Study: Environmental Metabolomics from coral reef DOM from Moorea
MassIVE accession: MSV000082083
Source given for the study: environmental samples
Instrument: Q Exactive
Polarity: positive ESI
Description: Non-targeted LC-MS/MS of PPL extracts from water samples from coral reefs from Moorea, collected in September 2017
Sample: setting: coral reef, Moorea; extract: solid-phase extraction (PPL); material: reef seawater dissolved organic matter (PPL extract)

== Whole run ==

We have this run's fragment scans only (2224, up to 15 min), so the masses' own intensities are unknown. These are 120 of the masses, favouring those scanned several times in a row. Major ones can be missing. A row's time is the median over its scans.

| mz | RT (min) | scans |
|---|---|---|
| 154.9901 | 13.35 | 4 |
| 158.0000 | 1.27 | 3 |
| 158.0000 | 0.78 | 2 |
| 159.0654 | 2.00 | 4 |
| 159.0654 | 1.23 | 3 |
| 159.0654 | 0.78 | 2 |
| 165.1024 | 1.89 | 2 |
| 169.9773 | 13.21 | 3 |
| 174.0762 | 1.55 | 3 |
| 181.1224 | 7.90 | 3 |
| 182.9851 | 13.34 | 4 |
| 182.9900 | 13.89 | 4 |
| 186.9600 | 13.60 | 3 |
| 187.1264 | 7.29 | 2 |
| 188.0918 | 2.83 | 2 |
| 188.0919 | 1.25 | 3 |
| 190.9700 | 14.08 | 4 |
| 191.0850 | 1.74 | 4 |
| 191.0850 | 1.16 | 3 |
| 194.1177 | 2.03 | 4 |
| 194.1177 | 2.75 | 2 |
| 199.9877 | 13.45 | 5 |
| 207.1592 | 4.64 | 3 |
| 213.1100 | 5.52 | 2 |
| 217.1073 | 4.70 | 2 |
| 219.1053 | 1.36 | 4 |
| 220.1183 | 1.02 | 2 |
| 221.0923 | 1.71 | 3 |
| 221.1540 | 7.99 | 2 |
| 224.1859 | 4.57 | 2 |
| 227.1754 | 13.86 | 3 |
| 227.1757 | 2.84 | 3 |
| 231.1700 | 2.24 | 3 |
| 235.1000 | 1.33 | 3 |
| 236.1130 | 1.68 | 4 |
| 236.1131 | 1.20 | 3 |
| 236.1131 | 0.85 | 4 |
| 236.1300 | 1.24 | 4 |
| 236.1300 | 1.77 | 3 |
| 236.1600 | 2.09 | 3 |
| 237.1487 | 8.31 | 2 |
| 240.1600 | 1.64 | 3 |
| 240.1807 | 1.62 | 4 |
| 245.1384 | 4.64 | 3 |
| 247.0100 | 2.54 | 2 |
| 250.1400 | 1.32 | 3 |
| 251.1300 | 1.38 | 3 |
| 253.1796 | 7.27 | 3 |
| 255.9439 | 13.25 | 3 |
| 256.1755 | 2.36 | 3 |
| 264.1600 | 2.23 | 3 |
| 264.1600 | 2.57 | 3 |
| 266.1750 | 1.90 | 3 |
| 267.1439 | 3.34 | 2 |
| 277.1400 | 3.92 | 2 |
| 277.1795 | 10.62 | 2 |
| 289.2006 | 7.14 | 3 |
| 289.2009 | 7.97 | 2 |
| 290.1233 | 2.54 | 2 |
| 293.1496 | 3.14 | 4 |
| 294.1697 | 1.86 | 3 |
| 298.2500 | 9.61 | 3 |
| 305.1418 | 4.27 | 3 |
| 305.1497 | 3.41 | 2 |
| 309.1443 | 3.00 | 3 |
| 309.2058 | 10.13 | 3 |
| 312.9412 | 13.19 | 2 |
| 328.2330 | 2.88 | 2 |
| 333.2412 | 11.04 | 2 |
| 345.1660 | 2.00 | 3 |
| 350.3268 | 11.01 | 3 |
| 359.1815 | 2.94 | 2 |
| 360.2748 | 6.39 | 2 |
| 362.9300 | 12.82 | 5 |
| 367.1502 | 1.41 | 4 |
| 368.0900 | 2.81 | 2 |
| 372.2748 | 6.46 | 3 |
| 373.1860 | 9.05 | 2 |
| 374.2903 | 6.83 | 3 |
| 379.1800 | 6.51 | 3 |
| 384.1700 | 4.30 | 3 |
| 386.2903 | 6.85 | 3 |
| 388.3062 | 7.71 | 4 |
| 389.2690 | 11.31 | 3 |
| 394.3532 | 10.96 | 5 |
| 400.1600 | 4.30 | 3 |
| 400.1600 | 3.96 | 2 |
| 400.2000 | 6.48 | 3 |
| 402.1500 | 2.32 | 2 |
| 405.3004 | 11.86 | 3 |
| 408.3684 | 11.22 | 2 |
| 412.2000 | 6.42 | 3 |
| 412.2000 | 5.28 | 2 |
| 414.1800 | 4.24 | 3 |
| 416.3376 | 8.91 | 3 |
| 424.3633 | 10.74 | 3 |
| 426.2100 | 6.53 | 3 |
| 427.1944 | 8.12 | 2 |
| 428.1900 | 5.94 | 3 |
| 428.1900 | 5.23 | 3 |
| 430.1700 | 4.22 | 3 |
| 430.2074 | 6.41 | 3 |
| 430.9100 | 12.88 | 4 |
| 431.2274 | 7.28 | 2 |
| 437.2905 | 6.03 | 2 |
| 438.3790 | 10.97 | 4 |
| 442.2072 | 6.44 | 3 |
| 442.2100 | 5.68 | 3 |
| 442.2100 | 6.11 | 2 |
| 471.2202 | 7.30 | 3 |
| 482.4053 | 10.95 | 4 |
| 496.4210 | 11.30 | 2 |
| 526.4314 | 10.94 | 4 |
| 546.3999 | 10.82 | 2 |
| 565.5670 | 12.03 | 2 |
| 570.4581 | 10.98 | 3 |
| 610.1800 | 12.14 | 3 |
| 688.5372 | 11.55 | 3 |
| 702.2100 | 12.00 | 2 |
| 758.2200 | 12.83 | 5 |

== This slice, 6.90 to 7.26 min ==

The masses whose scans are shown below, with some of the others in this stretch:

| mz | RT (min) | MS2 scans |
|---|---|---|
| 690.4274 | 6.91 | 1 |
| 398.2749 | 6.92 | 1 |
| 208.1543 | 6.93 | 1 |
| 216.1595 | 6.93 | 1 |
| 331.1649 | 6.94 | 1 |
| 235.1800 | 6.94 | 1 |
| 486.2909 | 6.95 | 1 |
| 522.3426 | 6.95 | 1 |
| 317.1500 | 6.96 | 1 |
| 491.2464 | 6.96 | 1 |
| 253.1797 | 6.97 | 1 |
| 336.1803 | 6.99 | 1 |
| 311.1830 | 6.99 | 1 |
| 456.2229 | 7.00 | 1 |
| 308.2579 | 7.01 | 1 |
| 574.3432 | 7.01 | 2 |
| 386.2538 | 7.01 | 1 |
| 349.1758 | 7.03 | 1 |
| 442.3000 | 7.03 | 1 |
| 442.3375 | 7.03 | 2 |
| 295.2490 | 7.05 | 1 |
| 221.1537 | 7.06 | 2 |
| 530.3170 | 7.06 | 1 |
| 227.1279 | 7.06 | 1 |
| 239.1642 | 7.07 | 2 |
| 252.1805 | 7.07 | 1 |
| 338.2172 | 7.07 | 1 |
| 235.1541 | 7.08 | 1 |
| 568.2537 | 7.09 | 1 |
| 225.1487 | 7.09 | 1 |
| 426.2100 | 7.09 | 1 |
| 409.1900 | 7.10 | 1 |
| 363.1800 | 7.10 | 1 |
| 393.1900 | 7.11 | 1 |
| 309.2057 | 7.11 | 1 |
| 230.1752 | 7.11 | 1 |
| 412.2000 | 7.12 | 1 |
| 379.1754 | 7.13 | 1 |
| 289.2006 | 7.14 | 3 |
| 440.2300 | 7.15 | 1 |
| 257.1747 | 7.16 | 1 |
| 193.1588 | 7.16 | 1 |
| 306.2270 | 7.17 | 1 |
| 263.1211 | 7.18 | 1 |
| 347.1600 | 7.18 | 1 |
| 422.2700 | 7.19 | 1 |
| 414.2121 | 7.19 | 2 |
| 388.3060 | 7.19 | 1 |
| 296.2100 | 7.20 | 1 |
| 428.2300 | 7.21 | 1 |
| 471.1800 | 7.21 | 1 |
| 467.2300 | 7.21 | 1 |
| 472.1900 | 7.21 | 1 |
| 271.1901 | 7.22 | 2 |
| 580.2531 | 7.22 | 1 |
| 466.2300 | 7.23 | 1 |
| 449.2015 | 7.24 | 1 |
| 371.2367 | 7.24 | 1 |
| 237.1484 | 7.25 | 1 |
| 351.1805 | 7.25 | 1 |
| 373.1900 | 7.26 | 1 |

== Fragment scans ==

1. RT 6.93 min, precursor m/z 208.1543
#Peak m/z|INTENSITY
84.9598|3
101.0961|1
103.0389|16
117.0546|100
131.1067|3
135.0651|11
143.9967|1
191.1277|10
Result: Likely formula C9H18O4 ([M+NH4]+, ion C9H22NO4+). Much of the strong signal is not assigned to this ion.

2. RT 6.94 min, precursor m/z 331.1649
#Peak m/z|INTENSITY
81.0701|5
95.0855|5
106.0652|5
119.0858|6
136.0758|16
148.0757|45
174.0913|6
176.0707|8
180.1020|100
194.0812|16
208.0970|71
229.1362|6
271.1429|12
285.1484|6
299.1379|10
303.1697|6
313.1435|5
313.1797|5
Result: Composition C18H23N2O4+; not identified further. Estimated probability 0.97.
Annotated peaks:
303.1697: C17H23N2O3+ loss of CO
208.0970: C11H14NO3+
194.0812: C10H12NO3+
180.1020: C10H14NO2+
176.0707: C10H10NO2+
174.0913: C11H12NO+
148.0757: C9H10NO+
136.0758: C8H10NO+
119.0858: C9H11+
106.0652: C7H8N+
95.0855: C7H11+
81.0701: C6H9+

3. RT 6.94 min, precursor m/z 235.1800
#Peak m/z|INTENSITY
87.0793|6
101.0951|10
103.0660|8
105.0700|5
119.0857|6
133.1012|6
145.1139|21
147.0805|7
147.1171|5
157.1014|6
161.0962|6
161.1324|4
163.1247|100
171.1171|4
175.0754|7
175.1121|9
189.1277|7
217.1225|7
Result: Low-mass fragments fit 147.1171 C11H15+, 133.1012 C10H13+, 119.0857 C9H11+, 105.0700 C8H9+.

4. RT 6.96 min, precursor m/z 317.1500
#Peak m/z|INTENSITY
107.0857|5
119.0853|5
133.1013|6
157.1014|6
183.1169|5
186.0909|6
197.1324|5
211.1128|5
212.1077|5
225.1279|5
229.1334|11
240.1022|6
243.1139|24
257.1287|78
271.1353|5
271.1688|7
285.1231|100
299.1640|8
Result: Likely formula C17H20N2O4 ([M+H]+, ion C17H21N2O4+). Estimated probability 0.82.
Annotated peaks:
285.1231: C16H17N2O3+ loss of CH4O
257.1287: C15H17N2O2+ loss of C2H4O2
243.1139: C14H15N2O2+ loss of C3H6O2
240.1022: C15H14NO2+ loss of C2H7NO2
229.1334: C14H17N2O+ loss of C3H4O3
225.1279: C16H17O+ loss of CH4N2O3
212.1077: C14H14NO+
211.1128: C15H15O+
197.1324: C15H17+
186.0909: C12H12NO+
183.1169: C14H15+
157.1014: C12H13+
133.1013: C10H13+
119.0853: C9H11+
107.0857: C8H11+

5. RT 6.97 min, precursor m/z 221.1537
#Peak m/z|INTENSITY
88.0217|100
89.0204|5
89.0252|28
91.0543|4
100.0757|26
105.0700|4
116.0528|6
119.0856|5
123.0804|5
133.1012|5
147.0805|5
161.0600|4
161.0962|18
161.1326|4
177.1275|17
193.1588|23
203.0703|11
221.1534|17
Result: Composition C14H21O2+; not identified further. Much of the strong signal is not assigned to this ion.

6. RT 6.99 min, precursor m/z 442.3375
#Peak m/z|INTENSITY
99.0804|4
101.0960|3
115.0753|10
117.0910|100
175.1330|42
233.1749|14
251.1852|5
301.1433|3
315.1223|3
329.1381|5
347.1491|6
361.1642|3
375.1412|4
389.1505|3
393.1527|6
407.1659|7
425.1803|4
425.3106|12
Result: Likely PPG (7), CC(O)COC(C)COC(C)COC(C)COC(C)COC(C)COC(C)CO (C21H44O8, [M+NH4]+). Estimated probability 0.72. Class: Organooxygen compounds.
Annotated peaks:
425.3106: C21H45O8+ loss of NH3
251.1852: C12H27O5+
233.1749: C12H25O4+
175.1330: C9H19O3+
117.0910: C6H13O2+
115.0753: C6H11O2+
99.0804: C6H11O+
Ranked candidates for C21H44O8 [M+NH4]+:
0.72 PPG (7), CC(O)COC(C)COC(C)COC(C)COC(C)COC(C)COC(C)CO
0.04 CC(O)COCC(C)OCC(C)OCC(C)OCC(C)OCC(C)OCC(C)O
0.24 none of these

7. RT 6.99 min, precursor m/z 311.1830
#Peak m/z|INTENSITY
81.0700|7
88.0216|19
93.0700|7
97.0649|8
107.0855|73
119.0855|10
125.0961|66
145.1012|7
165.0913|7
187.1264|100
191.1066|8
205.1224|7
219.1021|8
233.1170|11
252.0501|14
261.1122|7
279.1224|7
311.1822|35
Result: Composition C15H28NaO5+; not identified further. This ion alone may not settle the call.

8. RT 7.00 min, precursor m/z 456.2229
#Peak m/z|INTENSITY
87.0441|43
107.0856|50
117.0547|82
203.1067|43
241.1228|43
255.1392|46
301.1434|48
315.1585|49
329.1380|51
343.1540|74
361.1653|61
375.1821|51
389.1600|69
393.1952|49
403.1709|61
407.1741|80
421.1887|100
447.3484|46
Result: Likely formula C22H30O9 ([M+NH4]+, ion C22H34NO9+). Estimated probability 0.93.
Annotated peaks:
389.1600: C21H25O7+
361.1653: C20H25O6+
343.1540: C20H23O5+
329.1380: C19H21O5+
315.1585: C19H23O4+
241.1228: C16H17O2+
203.1067: C13H15O2+
117.0547: C5H9O3+
107.0856: C8H11+
87.0441: C4H7O2+

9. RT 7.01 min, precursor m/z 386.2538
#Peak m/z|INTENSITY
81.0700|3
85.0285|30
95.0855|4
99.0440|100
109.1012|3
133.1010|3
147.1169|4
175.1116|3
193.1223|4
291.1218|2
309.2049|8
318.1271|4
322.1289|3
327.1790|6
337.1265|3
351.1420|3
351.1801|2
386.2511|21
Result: Ion formula probably C20H36NO6+. Estimated probability 0.84.
Annotated peaks:
386.2511: C20H36NO6+ (precursor)
193.1223: C12H17O2+
147.1169: C11H15+
99.0440: C5H7O2+
95.0855: C7H11+
85.0285: C4H5O2+

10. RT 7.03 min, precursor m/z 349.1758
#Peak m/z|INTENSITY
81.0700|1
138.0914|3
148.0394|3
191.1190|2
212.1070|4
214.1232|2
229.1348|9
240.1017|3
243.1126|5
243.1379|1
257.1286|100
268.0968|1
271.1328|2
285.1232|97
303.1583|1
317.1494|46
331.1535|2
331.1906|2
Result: Likely formula C18H24N2O5 ([M+H]+, ion C18H25N2O5+). Estimated probability 0.90.
Annotated peaks:
317.1494: C17H21N2O4+ loss of CH4O
285.1232: C16H17N2O3+
257.1286: C15H17N2O2+ loss of C3H8O3
243.1126: C14H15N2O2+
212.1070: C14H14NO+

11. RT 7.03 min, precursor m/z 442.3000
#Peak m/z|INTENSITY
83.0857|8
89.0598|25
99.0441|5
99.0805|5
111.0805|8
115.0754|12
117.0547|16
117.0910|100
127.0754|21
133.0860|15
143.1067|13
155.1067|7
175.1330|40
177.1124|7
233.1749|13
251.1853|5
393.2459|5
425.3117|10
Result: Likely formula C20H40O9 ([M+NH4]+, ion C20H44NO9+). Estimated probability 0.87.
Annotated peaks:
251.1853: C12H27O5+
233.1749: C12H25O4+
177.1124: C8H17O4+
175.1330: C9H19O3+
155.1067: C9H15O2+
143.1067: C8H15O2+
133.0860: C6H13O3+
127.0754: C7H11O2+
117.0910: C6H13O2+
117.0547: C5H9O3+
115.0754: C6H11O2+
111.0805: C7H11O+
99.0805: C6H11O+
99.0441: C5H7O2+
89.0598: C4H9O2+
83.0857: C6H11+

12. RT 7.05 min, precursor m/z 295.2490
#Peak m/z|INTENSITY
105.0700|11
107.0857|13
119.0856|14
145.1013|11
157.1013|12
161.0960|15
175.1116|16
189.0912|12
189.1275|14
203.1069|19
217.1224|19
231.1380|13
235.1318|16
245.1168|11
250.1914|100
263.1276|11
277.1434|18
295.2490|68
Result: Precursor loses C2H7N to 250.1914.

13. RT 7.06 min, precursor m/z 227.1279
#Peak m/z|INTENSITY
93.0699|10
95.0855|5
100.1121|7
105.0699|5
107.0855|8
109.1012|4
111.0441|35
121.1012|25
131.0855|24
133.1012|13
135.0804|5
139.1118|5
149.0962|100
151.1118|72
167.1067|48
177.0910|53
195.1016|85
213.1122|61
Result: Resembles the [M+H]+ spectrum of Methyl jasmonate (CCC=CCC1C(=O)CCC1CC(=O)OC, m/z 225.1485); the precursor differs by +O -CH2. Likely C12H18O4, observed as [M+H]+. The link is tentative.
Annotated peaks:
195.1016: C11H15O3+ loss of CH4O
177.0910: C11H13O2+
167.1067: C10H15O2+ loss of C2H4O2
151.1118: C10H15O+ loss of C2H4O3
149.0962: C10H13O+ loss of C2H6O3
135.0804: C9H11O+ loss of C3H8O3
133.1012: C10H13+ loss of C2H6O4
131.0855: C10H11+
121.1012: C9H13+
111.0441: C6H7O2+
109.1012: C8H13+
107.0855: C8H11+
105.0699: C8H9+
95.0855: C7H11+
93.0699: C7H9+

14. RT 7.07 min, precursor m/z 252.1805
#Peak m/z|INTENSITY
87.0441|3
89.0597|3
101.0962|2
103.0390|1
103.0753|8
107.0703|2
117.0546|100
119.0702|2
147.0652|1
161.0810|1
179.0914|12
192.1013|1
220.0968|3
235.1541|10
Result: Composition C11H26NO5+; not identified further. Estimated probability 1.00. Class: Carboxylic acids and derivatives.
Annotated peaks:
235.1541: C11H23O5+ loss of NH3
179.0914: C7H15O5+ loss of C4H11N
117.0546: C5H9O3+
103.0753: C5H11O2+

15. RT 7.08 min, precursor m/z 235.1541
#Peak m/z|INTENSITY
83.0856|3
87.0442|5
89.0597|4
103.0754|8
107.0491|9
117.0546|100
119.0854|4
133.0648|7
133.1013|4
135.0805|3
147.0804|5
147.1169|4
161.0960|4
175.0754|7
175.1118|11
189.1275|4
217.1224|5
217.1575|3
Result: Likely formula C11H22O5 ([M+H]+, ion C11H23O5+). Estimated probability 0.96.
Annotated peaks:
147.0804: C10H11O+
133.1013: C10H13+
133.0648: C9H9O+
119.0854: C9H11+
117.0546: C5H9O3+
107.0491: C7H7O+
103.0754: C5H11O2+
89.0597: C4H9O2+
87.0442: C4H7O2+

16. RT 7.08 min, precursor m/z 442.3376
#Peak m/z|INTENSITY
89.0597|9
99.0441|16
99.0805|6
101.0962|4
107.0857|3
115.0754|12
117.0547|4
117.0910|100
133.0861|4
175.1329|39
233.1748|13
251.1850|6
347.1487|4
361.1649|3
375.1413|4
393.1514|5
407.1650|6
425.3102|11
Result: Likely PPG (7), CC(O)COC(C)COC(C)COC(C)COC(C)COC(C)COC(C)CO (C21H44O8, [M+NH4]+). Estimated probability 0.72. Class: Organooxygen compounds.
Annotated peaks:
425.3102: C21H45O8+ loss of NH3
251.1850: C12H27O5+
233.1748: C12H25O4+
175.1329: C9H19O3+
133.0861: C6H13O3+
117.0910: C6H13O2+
117.0547: C5H9O3+
115.0754: C6H11O2+
99.0805: C6H11O+
99.0441: C5H7O2+
89.0597: C4H9O2+
Ranked candidates for C21H44O8 [M+NH4]+:
0.72 PPG (7), CC(O)COC(C)COC(C)COC(C)COC(C)COC(C)COC(C)CO
0.04 CC(O)COCC(C)OCC(C)OCC(C)OCC(C)OCC(C)OCC(C)O
0.24 none of these

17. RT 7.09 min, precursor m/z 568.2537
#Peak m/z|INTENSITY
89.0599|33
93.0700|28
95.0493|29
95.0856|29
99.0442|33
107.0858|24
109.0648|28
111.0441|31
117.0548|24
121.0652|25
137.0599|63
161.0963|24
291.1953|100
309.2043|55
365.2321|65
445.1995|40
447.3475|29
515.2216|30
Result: Likely formula C24H42NO12P ([M+H]+, ion C24H43NO12P+). This scan alone may not settle the call. Estimated probability 0.86.
Annotated peaks:
445.1995: C21H34O8P+
365.2321: C21H33O5+
291.1953: C18H27O3+
161.0963: C11H13O+
137.0599: C8H9O2+
121.0652: C8H9O+
117.0548: C5H9O3+
111.0441: C6H7O2+
109.0648: C7H9O+
107.0858: C8H11+
99.0442: C5H7O2+
95.0856: C7H11+
95.0493: C6H7O+
93.0700: C7H9+
89.0599: C4H9O2+

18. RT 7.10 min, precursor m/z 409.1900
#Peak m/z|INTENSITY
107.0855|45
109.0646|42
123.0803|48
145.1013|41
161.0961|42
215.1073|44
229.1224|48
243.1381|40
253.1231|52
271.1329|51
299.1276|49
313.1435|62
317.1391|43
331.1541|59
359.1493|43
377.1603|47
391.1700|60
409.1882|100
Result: Reads as calcium adduct ion (CaC17H36NO5Cl+). Estimated probability 0.66.

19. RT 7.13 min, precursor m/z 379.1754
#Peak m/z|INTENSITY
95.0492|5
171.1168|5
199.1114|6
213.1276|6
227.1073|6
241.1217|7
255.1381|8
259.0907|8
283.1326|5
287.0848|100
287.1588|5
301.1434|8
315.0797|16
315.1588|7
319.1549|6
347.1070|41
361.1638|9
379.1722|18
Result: Likely formula C20H26O7 ([M+H]+, ion C20H27O7+). Much of the strong signal is not assigned to this ion.

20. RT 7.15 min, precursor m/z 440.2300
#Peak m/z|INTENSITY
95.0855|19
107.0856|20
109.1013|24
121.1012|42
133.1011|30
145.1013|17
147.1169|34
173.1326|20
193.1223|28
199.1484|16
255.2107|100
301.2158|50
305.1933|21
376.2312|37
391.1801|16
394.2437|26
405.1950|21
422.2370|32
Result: Ion formula probably C22H34NO8+. This scan alone may not settle the call. Estimated probability 0.58.
Annotated peaks:
301.2158: C20H29O2+
255.2107: C19H27+
199.1484: C15H19+
193.1223: C12H17O2+
173.1326: C13H17+
147.1169: C11H15+
145.1013: C11H13+
133.1011: C10H13+
121.1012: C9H13+
109.1013: C8H13+
107.0856: C8H11+
95.0855: C7H11+

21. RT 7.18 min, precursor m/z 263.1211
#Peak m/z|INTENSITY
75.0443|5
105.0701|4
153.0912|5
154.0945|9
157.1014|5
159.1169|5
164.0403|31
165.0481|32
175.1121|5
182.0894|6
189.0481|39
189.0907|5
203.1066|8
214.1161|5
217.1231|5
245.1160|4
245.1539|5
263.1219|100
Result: Candidate ion formulas, none certain: C14H19N2OS+, score 0.21. Low-mass fragments fit 159.1169 C12H15+, 157.1014 C12H13+, 105.0701 C8H9+, 75.0443 C3H7O2+.

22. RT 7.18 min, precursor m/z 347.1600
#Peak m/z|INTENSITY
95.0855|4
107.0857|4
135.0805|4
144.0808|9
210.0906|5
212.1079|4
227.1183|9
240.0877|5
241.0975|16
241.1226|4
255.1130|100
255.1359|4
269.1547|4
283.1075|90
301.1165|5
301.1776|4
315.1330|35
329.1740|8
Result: Likely formula C18H22N2O5 ([M+H]+, ion C18H23N2O5+). Estimated probability 0.91.
Annotated peaks:
315.1330: C17H19N2O4+ loss of CH4O
283.1075: C16H15N2O3+
255.1130: C15H15N2O2+ loss of C3H8O3
241.1226: C16H17O2+
241.0975: C14H13N2O2+
240.0877: C11H14NO5+
227.1183: C14H15N2O+
212.1079: C14H14NO+
210.0906: C14H12NO+
144.0808: C10H10N+
135.0805: C9H11O+
107.0857: C8H11+
95.0855: C7H11+

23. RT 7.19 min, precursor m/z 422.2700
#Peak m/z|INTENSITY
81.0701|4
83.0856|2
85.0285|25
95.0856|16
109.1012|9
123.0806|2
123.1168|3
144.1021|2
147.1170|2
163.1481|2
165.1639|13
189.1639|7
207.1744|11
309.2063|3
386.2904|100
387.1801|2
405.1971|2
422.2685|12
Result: Low-mass fragments fit 165.1639 C12H21+, 109.1012 C8H13+, 95.0856 C7H11+, 85.0285 C4H5O2+.

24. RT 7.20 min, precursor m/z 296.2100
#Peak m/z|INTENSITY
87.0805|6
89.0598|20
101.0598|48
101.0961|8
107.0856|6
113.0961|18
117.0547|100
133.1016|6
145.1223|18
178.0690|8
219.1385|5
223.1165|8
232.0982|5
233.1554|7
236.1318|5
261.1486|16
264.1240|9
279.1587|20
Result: Low-mass fragments fit 145.1223 C8H17O2+, 133.1016 C10H13+, 107.0856 C8H11+, 101.0961 C6H13O+, 89.0598 C4H9O2+, 87.0805 C5H11O+. Commonly read as 89.0598 (polyethylene glycol unit), though other structures fit.

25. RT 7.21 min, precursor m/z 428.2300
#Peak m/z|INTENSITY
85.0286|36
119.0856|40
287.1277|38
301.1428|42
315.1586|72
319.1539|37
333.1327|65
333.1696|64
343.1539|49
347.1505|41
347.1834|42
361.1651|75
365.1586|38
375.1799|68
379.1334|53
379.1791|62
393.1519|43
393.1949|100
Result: Likely formula C21H30O8 ([M+NH4]+, ion C21H34NO8+). Estimated probability 0.92.
Annotated peaks:
375.1799: C21H27O6+ loss of 2 H2O + NH3
365.1586: C19H25O7+
361.1651: C20H25O6+
343.1539: C20H23O5+
333.1696: C19H25O5+
333.1327: C18H21O6+
319.1539: C18H23O5+
315.1586: C19H23O4+
301.1428: C18H21O4+
119.0856: C9H11+
85.0286: C4H5O2+

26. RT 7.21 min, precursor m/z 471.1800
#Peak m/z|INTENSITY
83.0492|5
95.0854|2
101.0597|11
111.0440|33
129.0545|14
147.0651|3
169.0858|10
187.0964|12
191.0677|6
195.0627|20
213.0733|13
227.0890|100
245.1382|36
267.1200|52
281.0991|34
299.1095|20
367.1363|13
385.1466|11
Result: Low-mass fragments fit 129.0545 C6H9O3+, 111.0440 C6H7O2+, 101.0597 C5H9O2+.

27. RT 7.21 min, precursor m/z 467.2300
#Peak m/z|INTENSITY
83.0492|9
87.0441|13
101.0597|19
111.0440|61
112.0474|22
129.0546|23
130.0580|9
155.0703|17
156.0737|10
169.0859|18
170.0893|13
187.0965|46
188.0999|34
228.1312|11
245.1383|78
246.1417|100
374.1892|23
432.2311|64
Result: Ion formula probably C20H36NO11+. What was isolated is the M+1 isotope of that ion.

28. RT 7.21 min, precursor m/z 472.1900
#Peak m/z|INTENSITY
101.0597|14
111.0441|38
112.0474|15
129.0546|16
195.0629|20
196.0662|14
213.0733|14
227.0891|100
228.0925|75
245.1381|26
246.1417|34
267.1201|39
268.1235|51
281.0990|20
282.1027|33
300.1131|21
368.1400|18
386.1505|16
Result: Low-mass fragments fit 129.0546 C6H9O3+, 111.0441 C6H7O2+, 101.0597 C5H9O2+.

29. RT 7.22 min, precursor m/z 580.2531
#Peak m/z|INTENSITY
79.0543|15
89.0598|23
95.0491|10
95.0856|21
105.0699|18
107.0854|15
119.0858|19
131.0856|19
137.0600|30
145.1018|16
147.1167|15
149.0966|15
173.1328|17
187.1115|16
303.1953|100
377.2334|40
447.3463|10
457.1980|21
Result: Ion formula probably C25H43NO12P+. Estimated probability 0.59.
Annotated peaks:
457.1980: C22H34O8P+
377.2334: C22H33O5+
303.1953: C19H27O3+
187.1115: C13H15O+
173.1328: C13H17+
149.0966: C10H13O+
147.1167: C11H15+
145.1018: C11H13+
137.0600: C8H9O2+
131.0856: C10H11+
119.0858: C9H11+
107.0854: C8H11+
105.0699: C8H9+
95.0856: C7H11+
95.0491: C6H7O+
89.0598: C4H9O2+
79.0543: C6H7+

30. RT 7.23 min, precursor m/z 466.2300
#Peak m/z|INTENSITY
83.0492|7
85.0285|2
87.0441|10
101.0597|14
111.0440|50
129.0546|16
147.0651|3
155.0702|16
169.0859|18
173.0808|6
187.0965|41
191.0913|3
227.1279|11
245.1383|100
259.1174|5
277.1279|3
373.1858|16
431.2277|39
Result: Ion formula probably C20H36NO11+. Estimated probability 0.68.
Annotated peaks:
373.1858: C18H29O8+ loss of C2H7NO3
259.1174: C12H19O6+
245.1383: C12H21O5+
227.1279: C12H19O4+
187.0965: C9H15O4+
173.0808: C8H13O4+
169.0859: C9H13O3+
155.0702: C8H11O3+
129.0546: C6H9O3+
111.0440: C6H7O2+
101.0597: C5H9O2+
87.0441: C4H7O2+
83.0492: C5H7O+
Ranked candidates for C20H32O11 [M+NH4]+:
0.36 CC(O)CC(=O)OC(C)CC(=O)OC(C)CC(=O)OC(C)CC(=O)OC(C)CC(=O)O
0.64 none of these

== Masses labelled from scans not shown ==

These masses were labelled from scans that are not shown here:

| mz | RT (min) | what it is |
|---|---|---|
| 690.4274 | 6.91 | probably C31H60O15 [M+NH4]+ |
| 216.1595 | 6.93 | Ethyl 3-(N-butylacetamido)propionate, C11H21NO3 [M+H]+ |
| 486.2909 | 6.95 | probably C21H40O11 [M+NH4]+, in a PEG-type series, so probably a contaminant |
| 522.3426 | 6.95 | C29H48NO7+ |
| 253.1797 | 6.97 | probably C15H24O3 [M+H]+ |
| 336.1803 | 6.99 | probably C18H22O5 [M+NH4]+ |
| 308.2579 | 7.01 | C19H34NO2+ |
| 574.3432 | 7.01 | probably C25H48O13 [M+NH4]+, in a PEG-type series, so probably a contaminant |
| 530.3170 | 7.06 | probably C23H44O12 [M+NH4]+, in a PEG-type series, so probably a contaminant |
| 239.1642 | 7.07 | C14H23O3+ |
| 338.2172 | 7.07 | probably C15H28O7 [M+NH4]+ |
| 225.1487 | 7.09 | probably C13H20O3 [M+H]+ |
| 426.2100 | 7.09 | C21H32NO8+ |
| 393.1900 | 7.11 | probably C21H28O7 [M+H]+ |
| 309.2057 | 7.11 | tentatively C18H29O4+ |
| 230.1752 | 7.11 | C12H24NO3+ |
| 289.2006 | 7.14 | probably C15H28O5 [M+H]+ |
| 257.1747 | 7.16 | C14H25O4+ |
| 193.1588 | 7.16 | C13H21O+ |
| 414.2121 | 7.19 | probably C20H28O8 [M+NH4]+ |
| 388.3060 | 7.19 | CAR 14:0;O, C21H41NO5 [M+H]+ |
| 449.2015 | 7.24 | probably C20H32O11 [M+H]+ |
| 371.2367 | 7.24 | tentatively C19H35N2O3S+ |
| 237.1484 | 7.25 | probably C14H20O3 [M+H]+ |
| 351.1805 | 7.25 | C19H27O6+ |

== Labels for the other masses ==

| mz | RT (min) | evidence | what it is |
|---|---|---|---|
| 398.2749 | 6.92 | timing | probably [2M+NH4]+ of the molecule that gives 208.1543 (C9H18O4) |
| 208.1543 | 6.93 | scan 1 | probably C9H18O4 [M+NH4]+ (the spectrum may be mixed) |
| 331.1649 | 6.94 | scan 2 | C18H23N2O4+ |
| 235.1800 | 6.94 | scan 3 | not assigned |
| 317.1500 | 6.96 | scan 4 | probably C17H20N2O4 [M+H]+ |
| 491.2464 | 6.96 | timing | probably [M+Na]+ of the molecule that gives 486.2909 (C21H40O11), in a PEG-type series, so probably a contaminant |
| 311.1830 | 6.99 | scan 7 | probably C15H28NaO5+ |
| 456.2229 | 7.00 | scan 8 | probably C22H30O9 [M+NH4]+ |
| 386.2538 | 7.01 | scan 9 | tentatively C20H36NO6+ |
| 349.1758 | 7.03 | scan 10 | probably C18H24N2O5 [M+H]+ |
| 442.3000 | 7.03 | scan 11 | probably C20H40O9 [M+NH4]+ |
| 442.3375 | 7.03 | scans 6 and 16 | likely PPG (7), C21H44O8 [M+NH4]+, usually a lab contaminant |
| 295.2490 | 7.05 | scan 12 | not assigned |
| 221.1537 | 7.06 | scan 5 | probably C14H21O2+ (the spectrum may be mixed) |
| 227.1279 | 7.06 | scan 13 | probably C12H18O4 [M+H]+ |
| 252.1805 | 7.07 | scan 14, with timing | probably [M+NH4]+ of the molecule that gives 235.1541 (C11H22O5) |
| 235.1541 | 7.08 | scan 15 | probably C11H22O5 [M+H]+ |
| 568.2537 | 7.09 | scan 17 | probably C24H42NO12P [M+H]+ |
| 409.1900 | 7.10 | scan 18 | probably a calcium adduct ion |
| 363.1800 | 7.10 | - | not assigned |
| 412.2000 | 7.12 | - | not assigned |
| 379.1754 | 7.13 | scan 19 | probably C20H26O7 [M+H]+ (the spectrum may be mixed) |
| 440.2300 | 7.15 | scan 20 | tentatively C22H34NO8+ |
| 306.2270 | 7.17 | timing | probably [M+NH4]+ of the molecule that gives 289.2006 (C15H28O5) |
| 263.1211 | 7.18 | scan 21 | not assigned |
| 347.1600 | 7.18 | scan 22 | probably C18H22N2O5 [M+H]+ |
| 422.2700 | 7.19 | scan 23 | not assigned |
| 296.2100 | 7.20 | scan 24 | not assigned |
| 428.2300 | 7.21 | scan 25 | probably C21H30O8 [M+NH4]+ |
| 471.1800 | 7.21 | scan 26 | not assigned |
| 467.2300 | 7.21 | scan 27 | perhaps an isotope peak of C20H36NO11+ |
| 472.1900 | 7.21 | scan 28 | not assigned |
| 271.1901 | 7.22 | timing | probably [M+H-H2O]+ of the molecule that gives 289.2006 (C15H28O5) |
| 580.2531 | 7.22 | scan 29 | tentatively C25H43NO12P+ |
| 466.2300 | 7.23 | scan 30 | tentatively C20H36NO11+ |
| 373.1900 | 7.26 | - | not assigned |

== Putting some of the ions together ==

- At 6.93 min, 2 masses probably come from one molecule, C9H18O4: 208.1543 [M+NH4]+ and 398.2749 [2M+NH4]+.
- At 6.95 min, 2 masses probably come from one molecule, C21H40O11, in a PEG-type series, so probably a contaminant: 486.2909 [M+NH4]+ and 491.2464 [M+Na]+.
- At 7.08 min, 2 masses probably come from one molecule, C11H22O5: 235.1541 [M+H]+ and 252.1805 [M+NH4]+.
- At 7.14 min, 3 masses probably come from one molecule, C15H28O5: 289.2006 [M+H]+, 306.2270 [M+NH4]+ and 271.1901 [M+H-H2O]+.